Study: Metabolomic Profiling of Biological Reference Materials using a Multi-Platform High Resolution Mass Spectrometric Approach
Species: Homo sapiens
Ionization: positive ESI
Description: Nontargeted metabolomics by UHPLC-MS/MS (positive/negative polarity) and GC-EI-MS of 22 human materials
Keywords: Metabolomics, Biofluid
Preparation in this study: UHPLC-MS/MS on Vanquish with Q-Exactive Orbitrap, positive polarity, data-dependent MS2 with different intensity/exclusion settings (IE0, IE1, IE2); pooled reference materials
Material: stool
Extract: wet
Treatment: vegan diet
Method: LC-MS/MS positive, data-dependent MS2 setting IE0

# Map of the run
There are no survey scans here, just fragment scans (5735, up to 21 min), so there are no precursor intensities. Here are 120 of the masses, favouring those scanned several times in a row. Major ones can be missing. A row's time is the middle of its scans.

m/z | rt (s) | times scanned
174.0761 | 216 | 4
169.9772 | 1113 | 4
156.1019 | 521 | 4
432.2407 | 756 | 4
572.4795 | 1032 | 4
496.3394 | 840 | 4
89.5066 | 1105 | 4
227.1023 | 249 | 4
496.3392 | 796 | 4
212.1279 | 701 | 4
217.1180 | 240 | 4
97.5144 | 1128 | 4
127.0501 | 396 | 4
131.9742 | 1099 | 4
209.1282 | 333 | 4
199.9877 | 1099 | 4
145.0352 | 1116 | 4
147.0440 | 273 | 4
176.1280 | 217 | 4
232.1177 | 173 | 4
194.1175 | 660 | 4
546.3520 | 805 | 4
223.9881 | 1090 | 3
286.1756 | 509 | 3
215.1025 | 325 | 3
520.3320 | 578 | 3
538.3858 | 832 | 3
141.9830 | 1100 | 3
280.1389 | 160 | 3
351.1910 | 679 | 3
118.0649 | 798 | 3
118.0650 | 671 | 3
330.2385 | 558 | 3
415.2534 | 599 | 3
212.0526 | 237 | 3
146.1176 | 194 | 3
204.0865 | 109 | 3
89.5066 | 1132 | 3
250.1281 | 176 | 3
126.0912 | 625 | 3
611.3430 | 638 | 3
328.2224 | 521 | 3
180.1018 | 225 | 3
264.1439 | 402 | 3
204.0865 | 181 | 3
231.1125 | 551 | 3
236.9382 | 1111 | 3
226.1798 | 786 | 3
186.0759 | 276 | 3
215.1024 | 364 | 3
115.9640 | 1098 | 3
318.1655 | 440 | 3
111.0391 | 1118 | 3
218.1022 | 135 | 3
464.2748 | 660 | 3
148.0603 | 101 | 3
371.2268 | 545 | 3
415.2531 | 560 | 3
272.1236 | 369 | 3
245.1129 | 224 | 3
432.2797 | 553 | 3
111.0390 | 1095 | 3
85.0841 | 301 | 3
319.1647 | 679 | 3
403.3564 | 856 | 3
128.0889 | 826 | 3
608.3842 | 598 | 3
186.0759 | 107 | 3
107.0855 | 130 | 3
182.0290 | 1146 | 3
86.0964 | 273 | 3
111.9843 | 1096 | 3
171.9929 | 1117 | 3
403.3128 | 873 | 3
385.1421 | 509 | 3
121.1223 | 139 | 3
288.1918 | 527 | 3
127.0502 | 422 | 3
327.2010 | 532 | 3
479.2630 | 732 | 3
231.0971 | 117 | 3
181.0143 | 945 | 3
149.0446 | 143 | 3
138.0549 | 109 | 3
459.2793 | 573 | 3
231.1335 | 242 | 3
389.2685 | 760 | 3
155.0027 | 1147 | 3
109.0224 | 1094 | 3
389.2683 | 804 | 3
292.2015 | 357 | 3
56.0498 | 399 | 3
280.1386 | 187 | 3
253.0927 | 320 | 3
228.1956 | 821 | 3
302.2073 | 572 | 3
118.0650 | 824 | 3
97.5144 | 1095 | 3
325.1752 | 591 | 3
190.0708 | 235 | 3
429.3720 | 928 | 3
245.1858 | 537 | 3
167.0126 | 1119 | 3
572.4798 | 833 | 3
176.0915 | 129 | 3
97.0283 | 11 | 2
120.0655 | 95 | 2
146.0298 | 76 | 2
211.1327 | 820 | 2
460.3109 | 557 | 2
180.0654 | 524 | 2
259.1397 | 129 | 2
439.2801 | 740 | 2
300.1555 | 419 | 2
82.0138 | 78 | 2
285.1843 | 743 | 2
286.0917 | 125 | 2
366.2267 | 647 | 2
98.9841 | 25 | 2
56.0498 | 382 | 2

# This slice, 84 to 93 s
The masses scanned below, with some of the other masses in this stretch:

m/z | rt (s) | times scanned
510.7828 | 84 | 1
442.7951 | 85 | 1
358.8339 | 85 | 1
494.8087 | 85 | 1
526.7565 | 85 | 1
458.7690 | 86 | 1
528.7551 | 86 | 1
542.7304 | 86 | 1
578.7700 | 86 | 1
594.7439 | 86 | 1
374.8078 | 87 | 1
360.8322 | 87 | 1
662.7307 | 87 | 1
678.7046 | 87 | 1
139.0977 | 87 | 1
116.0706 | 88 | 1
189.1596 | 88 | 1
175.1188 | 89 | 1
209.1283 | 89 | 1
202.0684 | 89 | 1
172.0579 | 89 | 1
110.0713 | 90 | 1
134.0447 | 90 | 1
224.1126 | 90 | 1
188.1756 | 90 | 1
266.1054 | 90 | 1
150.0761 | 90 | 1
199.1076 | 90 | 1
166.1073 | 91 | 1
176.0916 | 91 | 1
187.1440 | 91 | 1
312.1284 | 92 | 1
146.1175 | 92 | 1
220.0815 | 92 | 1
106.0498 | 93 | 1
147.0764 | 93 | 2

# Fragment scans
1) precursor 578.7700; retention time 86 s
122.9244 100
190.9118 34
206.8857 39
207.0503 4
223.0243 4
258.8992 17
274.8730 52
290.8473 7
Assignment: Reads as inorganic or metal-containing ion. Estimated probability 0.80.

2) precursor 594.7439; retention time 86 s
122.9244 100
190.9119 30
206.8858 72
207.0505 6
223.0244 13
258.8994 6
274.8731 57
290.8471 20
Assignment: Reads as inorganic or metal-containing ion. Estimated probability 0.80.

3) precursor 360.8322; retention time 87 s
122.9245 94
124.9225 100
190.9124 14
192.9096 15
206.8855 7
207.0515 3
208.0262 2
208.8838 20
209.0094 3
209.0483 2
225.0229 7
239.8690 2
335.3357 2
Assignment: Reads as inorganic or metal-containing ion. Estimated probability 0.80.

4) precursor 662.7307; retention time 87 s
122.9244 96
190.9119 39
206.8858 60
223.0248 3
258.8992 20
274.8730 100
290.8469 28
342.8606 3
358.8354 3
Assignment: Reads as inorganic or metal-containing ion. Estimated probability 0.80.

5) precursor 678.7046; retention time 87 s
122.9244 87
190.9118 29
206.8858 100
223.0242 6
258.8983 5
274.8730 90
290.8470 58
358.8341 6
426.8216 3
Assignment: Reads as inorganic or metal-containing ion. Estimated probability 0.80.

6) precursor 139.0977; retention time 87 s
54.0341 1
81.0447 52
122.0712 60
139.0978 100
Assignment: The ion is C6H11N4+. Estimated probability 1.00.
Peak formulas, by exact mass:
  81.0447 = C4H5N2+ loss of C2H6N2
  122.0712 = C6H8N3+ loss of NH3
  139.0978 = C6H11N4+ precursor

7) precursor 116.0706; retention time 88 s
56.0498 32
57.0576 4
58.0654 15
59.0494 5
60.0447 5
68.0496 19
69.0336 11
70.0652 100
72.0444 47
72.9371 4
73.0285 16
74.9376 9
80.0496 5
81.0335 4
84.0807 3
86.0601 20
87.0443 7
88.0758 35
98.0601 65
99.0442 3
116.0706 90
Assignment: The ion is C5H10NO2+. Estimated probability 0.99.
Peak formulas, by exact mass:
  56.0498 = C3H6N+ loss of C2H4O2
  58.0654 = C3H8N+ loss of C2H2O2
  59.0494 = C3H7O+ loss of C2H3NO
  60.0447 = C2H6NO+ loss of C3H4O
  68.0496 = C4H6N+ loss of CH4O2
  69.0336 = C4H5O+ loss of CH5NO
  70.0652 = C4H8N+ loss of CH2O2
  72.0444 = C3H6NO+ loss of C2H4O
  73.0285 = C3H5O2+ loss of C2H5N
  80.0496 = C5H6N+ loss of 2 H2O
  86.0601 = C4H8NO+ loss of CH2O
  87.0443 = C4H7O2+ loss of CH3N
  88.0758 = C4H10NO+ loss of CO
  98.0601 = C5H8NO+ loss of H2O
  116.0706 = C5H10NO2+ precursor

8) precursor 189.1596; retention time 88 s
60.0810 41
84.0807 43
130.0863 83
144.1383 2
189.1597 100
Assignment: The ion is C9H21N2O2+. Estimated probability 1.00. Class: Carboxylic acids and derivatives.
Peak formulas, by exact mass:
  60.0810 = C3H10N+ loss of C6H11NO2
  84.0807 = C5H10N+ loss of C4H11NO2
  130.0863 = C6H12NO2+ loss of C3H9N
  189.1597 = C9H21N2O2+ precursor

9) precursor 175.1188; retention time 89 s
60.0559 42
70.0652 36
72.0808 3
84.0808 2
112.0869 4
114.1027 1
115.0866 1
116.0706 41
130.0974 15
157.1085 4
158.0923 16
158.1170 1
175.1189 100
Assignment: Neutral formula C6H14N4O2 ([M+H]+); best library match Arginine, SMILES N=C(N)NCCCC(N)C(=O)O.
Peak formulas, by exact mass:
  70.0652 = C4H8N+ loss of C2H7N3O2
  72.0808 = C4H10N+ loss of C2H5N3O2
  112.0869 = C5H10N3+ loss of CH5NO2
  114.1027 = C5H12N3+ loss of CH3NO2
  115.0866 = C5H11N2O+ loss of CH4N2O
  116.0706 = C5H10NO2+ loss of CH5N3
  130.0974 = C5H12N3O+ loss of CH3NO
  157.1085 = C6H13N4O+ loss of H2O
  158.0923 = C6H12N3O2+ loss of NH3
  175.1189 = C6H15N4O2+ precursor

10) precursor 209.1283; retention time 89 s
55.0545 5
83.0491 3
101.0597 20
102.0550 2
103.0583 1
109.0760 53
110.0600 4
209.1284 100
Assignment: Tentative composition C11H17N2O2+. Estimated probability 0.82.
Peak formulas, by exact mass:
  55.0545 = C4H7+ loss of C7H10N2O2
  83.0491 = C5H7O+ loss of C6H10N2O
  101.0597 = C5H9O2+ loss of C6H8N2
  109.0760 = C6H9N2+ loss of C5H8O2
  110.0600 = C6H8NO+ loss of C5H9NO
  209.1284 = C11H17N2O2+ precursor

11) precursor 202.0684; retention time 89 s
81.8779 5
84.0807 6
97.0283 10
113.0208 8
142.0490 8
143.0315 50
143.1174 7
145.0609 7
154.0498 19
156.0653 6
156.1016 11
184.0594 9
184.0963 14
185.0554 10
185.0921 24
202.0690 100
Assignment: C6H13NNaO5+; most likely C6H13NO5 as [M+Na]+. No structure assigned.

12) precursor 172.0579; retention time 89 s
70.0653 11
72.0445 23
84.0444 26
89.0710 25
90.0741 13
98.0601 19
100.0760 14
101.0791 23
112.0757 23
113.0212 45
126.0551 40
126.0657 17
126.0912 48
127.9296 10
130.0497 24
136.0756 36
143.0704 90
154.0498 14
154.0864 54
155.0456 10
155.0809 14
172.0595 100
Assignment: The ion is C5H11NNaO4+. This scan alone may not settle the call.

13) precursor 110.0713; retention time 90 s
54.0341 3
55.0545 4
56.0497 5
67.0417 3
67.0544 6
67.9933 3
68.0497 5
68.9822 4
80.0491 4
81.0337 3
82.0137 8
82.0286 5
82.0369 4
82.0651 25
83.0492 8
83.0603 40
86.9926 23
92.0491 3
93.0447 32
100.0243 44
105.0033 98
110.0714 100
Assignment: C5H8N3+; most likely C5H7N3 as [M+H]+. No structure assigned.

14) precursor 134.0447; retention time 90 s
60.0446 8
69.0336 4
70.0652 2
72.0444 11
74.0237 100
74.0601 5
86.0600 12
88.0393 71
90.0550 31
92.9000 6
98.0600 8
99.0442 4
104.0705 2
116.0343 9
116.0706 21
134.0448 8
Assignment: Best structure, with high confidence: Aspartic acid, NC(CC(=O)O)C(=O)O (C4H7NO4, [M+H]+). Estimated probability 0.99.
Possible structures for C4H7NO4 [M+H]+ (probability):
  Aspartic acid, NC(CC(=O)O)C(=O)O 0.99
  not listed 0.01
Peak formulas, by exact mass:
  60.0446 = C2H6NO+ loss of C2H2O3
  72.0444 = C3H6NO+ loss of CH2O3
  74.0237 = C2H4NO2+ loss of C2H4O2
  88.0393 = C3H6NO2+ loss of CH2O2
  90.0550 = C3H8NO2+ loss of CO2
  116.0343 = C4H6NO3+ loss of H2O
  134.0448 = C4H8NO4+ precursor

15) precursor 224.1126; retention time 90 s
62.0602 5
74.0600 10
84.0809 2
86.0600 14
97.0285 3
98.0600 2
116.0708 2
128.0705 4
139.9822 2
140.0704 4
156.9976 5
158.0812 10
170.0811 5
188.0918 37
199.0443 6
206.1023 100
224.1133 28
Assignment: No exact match. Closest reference: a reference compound, CC(NC(C=O)C(O)C(O)C(O)CO)C(O)O ([M+H]+ 254.1234), shifted by -30.0106 (-CH2O). Formula C8H17NO6, [M+H]+. The scaffold is a hypothesis.
Peak formulas, by exact mass:
  62.0602 = C2H8NO+ loss of C6H10O5
  74.0600 = C3H8NO+ loss of C5H10O5
  86.0600 = C4H8NO+ loss of C4H10O5
  97.0285 = C5H5O2+
  98.0600 = C5H8NO+
  116.0708 = C5H10NO2+ loss of C3H8O4
  128.0705 = C6H10NO2+
  140.0704 = C7H10NO2+
  158.0812 = C7H12NO3+
  170.0811 = C8H12NO3+ loss of 3 H2O
  188.0918 = C8H14NO4+ loss of 2 H2O
  206.1023 = C8H16NO5+ loss of H2O
  224.1133 = C8H18NO6+ precursor

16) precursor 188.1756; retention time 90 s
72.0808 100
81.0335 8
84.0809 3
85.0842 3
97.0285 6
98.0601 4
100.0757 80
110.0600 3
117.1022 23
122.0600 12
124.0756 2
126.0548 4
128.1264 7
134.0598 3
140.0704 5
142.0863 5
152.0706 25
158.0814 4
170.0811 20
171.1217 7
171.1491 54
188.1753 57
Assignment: [M+H]+ of C9H21N3O; a weak lead is N1-Acetylspermidine, CC(=O)NCCCNCCCCN or something close to it. Estimated probability 0.67.
Possible structures for C9H21N3O [M+H]+ (probability):
  N1-Acetylspermidine, CC(=O)NCCCNCCCCN 0.45
  not listed 0.55
Peak formulas, by exact mass:
  72.0808 = C4H10N+ loss of C5H12N2O
  81.0335 = C5H5O+
  98.0601 = C5H8NO+
  100.0757 = C5H10NO+ loss of C4H12N2
  117.1022 = C5H13N2O+ loss of C4H9N
  171.1491 = C9H19N2O+ loss of NH3
  188.1753 = C9H22N3O+ precursor

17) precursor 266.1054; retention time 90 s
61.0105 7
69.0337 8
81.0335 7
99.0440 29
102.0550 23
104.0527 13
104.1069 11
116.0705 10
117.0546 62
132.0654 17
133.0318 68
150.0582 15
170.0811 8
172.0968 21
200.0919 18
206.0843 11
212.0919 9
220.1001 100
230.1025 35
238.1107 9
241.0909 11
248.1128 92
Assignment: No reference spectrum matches. Formula: undetermined. Losses from the precursor: CH2O2 to 220.1001, C2H4O2 to 206.0843, C6H10O5 to 104.0527. Low-mass fragments fit 172.0968 C8H14NO3+, 132.0654 C5H10NO3+, 117.0546 C5H9O3+, 116.0705 C5H10NO2+, 104.1069 C5H14NO+, 102.0550 C4H8NO2+, 99.0440 C5H7O2+, 81.0335 C5H5O+, 69.0337 C4H5O+.

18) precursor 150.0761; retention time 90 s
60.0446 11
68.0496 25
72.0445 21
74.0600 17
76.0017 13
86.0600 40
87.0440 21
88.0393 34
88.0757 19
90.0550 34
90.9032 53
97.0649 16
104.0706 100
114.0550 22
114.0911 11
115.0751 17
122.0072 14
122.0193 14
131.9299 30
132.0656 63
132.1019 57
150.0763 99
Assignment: C5H12NO4+; most likely C5H11NO4 as [M+H]+. No structure assigned. Estimated probability 0.96. Class: Carboxylic acids and derivatives.
Possible structures for C5H11NO4 [M+H]+ (probability):
  2-[[(2R)-1,1-dihydroxypropan-2-yl]amino]acetic acid, CC(NCC(=O)O)C(O)O 0.12
  3-hydroxy-2-(2-hydroxyethylamino)propanoic acid, O=C(O)C(CO)NCCO 0.10
  not listed 0.78
Peak formulas, by exact mass:
  60.0446 = C2H6NO+ loss of C3H6O3
  68.0496 = C4H6N+
  72.0445 = C3H6NO+ loss of C2H6O3
  74.0600 = C3H8NO+ loss of C2H4O3
  86.0600 = C4H8NO+ loss of CH2O2 + H2O
  87.0440 = C4H7O2+ loss of CH5NO2
  88.0393 = C3H6NO2+ loss of C2H6O2
  88.0757 = C4H10NO+ loss of CH2O3
  90.0550 = C3H8NO2+ loss of C2H4O2
  104.0706 = C4H10NO2+ loss of CH2O2
  114.0550 = C5H8NO2+ loss of 2 H2O
  132.0656 = C5H10NO3+ loss of H2O
  150.0763 = C5H12NO4+ precursor

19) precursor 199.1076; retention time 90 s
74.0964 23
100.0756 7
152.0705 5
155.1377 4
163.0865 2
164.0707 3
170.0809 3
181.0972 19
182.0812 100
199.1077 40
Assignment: The ion is C9H15N2O3+. Estimated probability 0.99.
Peak formulas, by exact mass:
  74.0964 = C4H12N+ loss of C5H3NO3
  100.0756 = C5H10NO+ loss of C4H5NO2
  152.0705 = C8H10NO2+ loss of CH5NO
  181.0972 = C9H13N2O2+ loss of H2O
  182.0812 = C9H12NO3+ loss of NH3
  199.1077 = C9H15N2O3+ precursor

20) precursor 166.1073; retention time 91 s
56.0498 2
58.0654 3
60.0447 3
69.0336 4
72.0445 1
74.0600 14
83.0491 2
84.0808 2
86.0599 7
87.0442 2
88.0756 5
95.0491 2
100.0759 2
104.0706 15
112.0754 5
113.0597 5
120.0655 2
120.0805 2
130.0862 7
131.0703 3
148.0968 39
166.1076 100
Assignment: The ion is C6H16NO4+. Estimated probability 1.00.
Peak formulas, by exact mass:
  56.0498 = C3H6N+
  58.0654 = C3H8N+ loss of C3H8O4
  60.0447 = C2H6NO+ loss of C4H10O3
  69.0336 = C4H5O+
  74.0600 = C3H8NO+ loss of C3H8O3
  83.0491 = C5H7O+
  86.0599 = C4H8NO+
  87.0442 = C4H7O2+
  88.0756 = C4H10NO+ loss of C2H6O3
  95.0491 = C6H7O+
  100.0759 = C5H10NO+
  104.0706 = C4H10NO2+ loss of C2H6O2
  112.0754 = C6H10NO+ loss of 3 H2O
  113.0597 = C6H9O2+ loss of 2 H2O + NH3
  120.0655 = C4H10NO3+ loss of C2H6O
  130.0862 = C6H12NO2+ loss of 2 H2O
  131.0703 = C6H11O3+ loss of H2O + NH3
  148.0968 = C6H14NO3+ loss of H2O
  166.1076 = C6H16NO4+ precursor

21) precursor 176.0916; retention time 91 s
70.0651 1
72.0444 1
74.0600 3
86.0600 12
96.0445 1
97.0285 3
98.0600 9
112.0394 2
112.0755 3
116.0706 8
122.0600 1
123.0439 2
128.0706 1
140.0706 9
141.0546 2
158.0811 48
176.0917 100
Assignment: The ion is C7H14NO4+. Estimated probability 1.00.
Peak formulas, by exact mass:
  74.0600 = C3H8NO+ loss of C4H6O3
  86.0600 = C4H8NO+ loss of C3H6O3
  97.0285 = C5H5O2+
  98.0600 = C5H8NO+ loss of C2H6O3
  112.0755 = C6H10NO+ loss of CH2O2 + H2O
  116.0706 = C5H10NO2+ loss of C2H4O2
  140.0706 = C7H10NO2+ loss of 2 H2O
  158.0811 = C7H12NO3+ loss of H2O
  176.0917 = C7H14NO4+ precursor

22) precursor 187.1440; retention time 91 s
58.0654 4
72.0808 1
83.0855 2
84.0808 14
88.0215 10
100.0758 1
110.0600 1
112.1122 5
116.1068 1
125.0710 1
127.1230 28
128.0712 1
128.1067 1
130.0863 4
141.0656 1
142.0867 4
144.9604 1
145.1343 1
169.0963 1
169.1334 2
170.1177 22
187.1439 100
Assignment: C9H19N2O2+; most likely C9H18N2O2 as [M+H]+. No structure assigned. Estimated probability 0.93.
Possible structures for C9H18N2O2 [M+H]+ (probability):
  2-[1-(3-aminopropyl)pyrrolidin-2-yl]acetic acid, NCCCN1CCCC1CC(=O)O 0.44
  not listed 0.56
Peak formulas, by exact mass:
  58.0654 = C3H8N+ loss of C6H11NO2
  83.0855 = C6H11+ loss of C3H8N2O2
  84.0808 = C5H10N+ loss of C4H9NO2
  112.1122 = C7H14N+ loss of C2H5NO2
  116.1068 = C6H14NO+ loss of C3H5NO
  127.1230 = C7H15N2+ loss of C2H4O2
  130.0863 = C6H12NO2+ loss of C3H7N
  142.0867 = C7H12NO2+ loss of C2H7N
  169.1334 = C9H17N2O+ loss of H2O
  170.1177 = C9H16NO2+ loss of NH3
  187.1439 = C9H19N2O2+ precursor

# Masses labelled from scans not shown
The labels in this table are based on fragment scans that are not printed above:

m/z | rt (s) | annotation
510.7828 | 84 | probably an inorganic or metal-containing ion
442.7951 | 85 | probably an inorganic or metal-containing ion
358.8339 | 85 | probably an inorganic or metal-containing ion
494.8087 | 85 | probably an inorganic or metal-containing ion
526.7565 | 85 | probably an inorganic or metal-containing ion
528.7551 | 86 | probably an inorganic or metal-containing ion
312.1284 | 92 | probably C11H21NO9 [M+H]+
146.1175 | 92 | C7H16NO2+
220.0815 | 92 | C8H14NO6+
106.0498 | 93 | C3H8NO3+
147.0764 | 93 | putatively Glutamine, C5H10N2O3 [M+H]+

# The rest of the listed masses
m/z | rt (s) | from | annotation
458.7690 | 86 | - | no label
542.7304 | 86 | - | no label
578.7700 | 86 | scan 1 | probably an inorganic or metal-containing ion
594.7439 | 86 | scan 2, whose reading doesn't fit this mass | no label
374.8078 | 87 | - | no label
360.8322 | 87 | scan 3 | probably an inorganic or metal-containing ion
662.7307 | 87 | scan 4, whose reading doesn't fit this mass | no label
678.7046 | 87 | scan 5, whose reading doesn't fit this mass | no label
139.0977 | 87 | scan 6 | C6H11N4+
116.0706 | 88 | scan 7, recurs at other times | C5H10NO2+ (perhaps background, or a peak's tail)
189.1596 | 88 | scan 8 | C9H21N2O2+
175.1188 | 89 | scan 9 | putatively Arginine, C6H14N4O2 [M+H]+
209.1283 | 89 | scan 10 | tentatively C11H17N2O2+
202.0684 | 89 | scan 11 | probably C6H13NO5 [M+Na]+
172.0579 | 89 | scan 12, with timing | probably [M+Na]+ of the molecule that gives 150.0761 (C5H11NO4)
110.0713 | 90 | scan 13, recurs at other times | probably C5H7N3 [M+H]+ (perhaps background, or a peak's tail)
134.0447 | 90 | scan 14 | Aspartic acid, C4H7NO4 [M+H]+
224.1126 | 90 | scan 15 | probably C8H17NO6 [M+H]+
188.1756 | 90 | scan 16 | tentatively N1-Acetylspermidine or an isomer, C9H21N3O [M+H]+
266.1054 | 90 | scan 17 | no label
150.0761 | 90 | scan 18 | probably C5H11NO4 [M+H]+
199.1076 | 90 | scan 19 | C9H15N2O3+
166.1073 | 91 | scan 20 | C6H16NO4+
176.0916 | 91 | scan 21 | C7H14NO4+
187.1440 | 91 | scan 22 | probably C9H18N2O2 [M+H]+

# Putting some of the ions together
- At 90 s, 2 masses probably come from one molecule, C5H11NO4: 150.0761 [M+H]+ and 172.0579 [M+Na]+.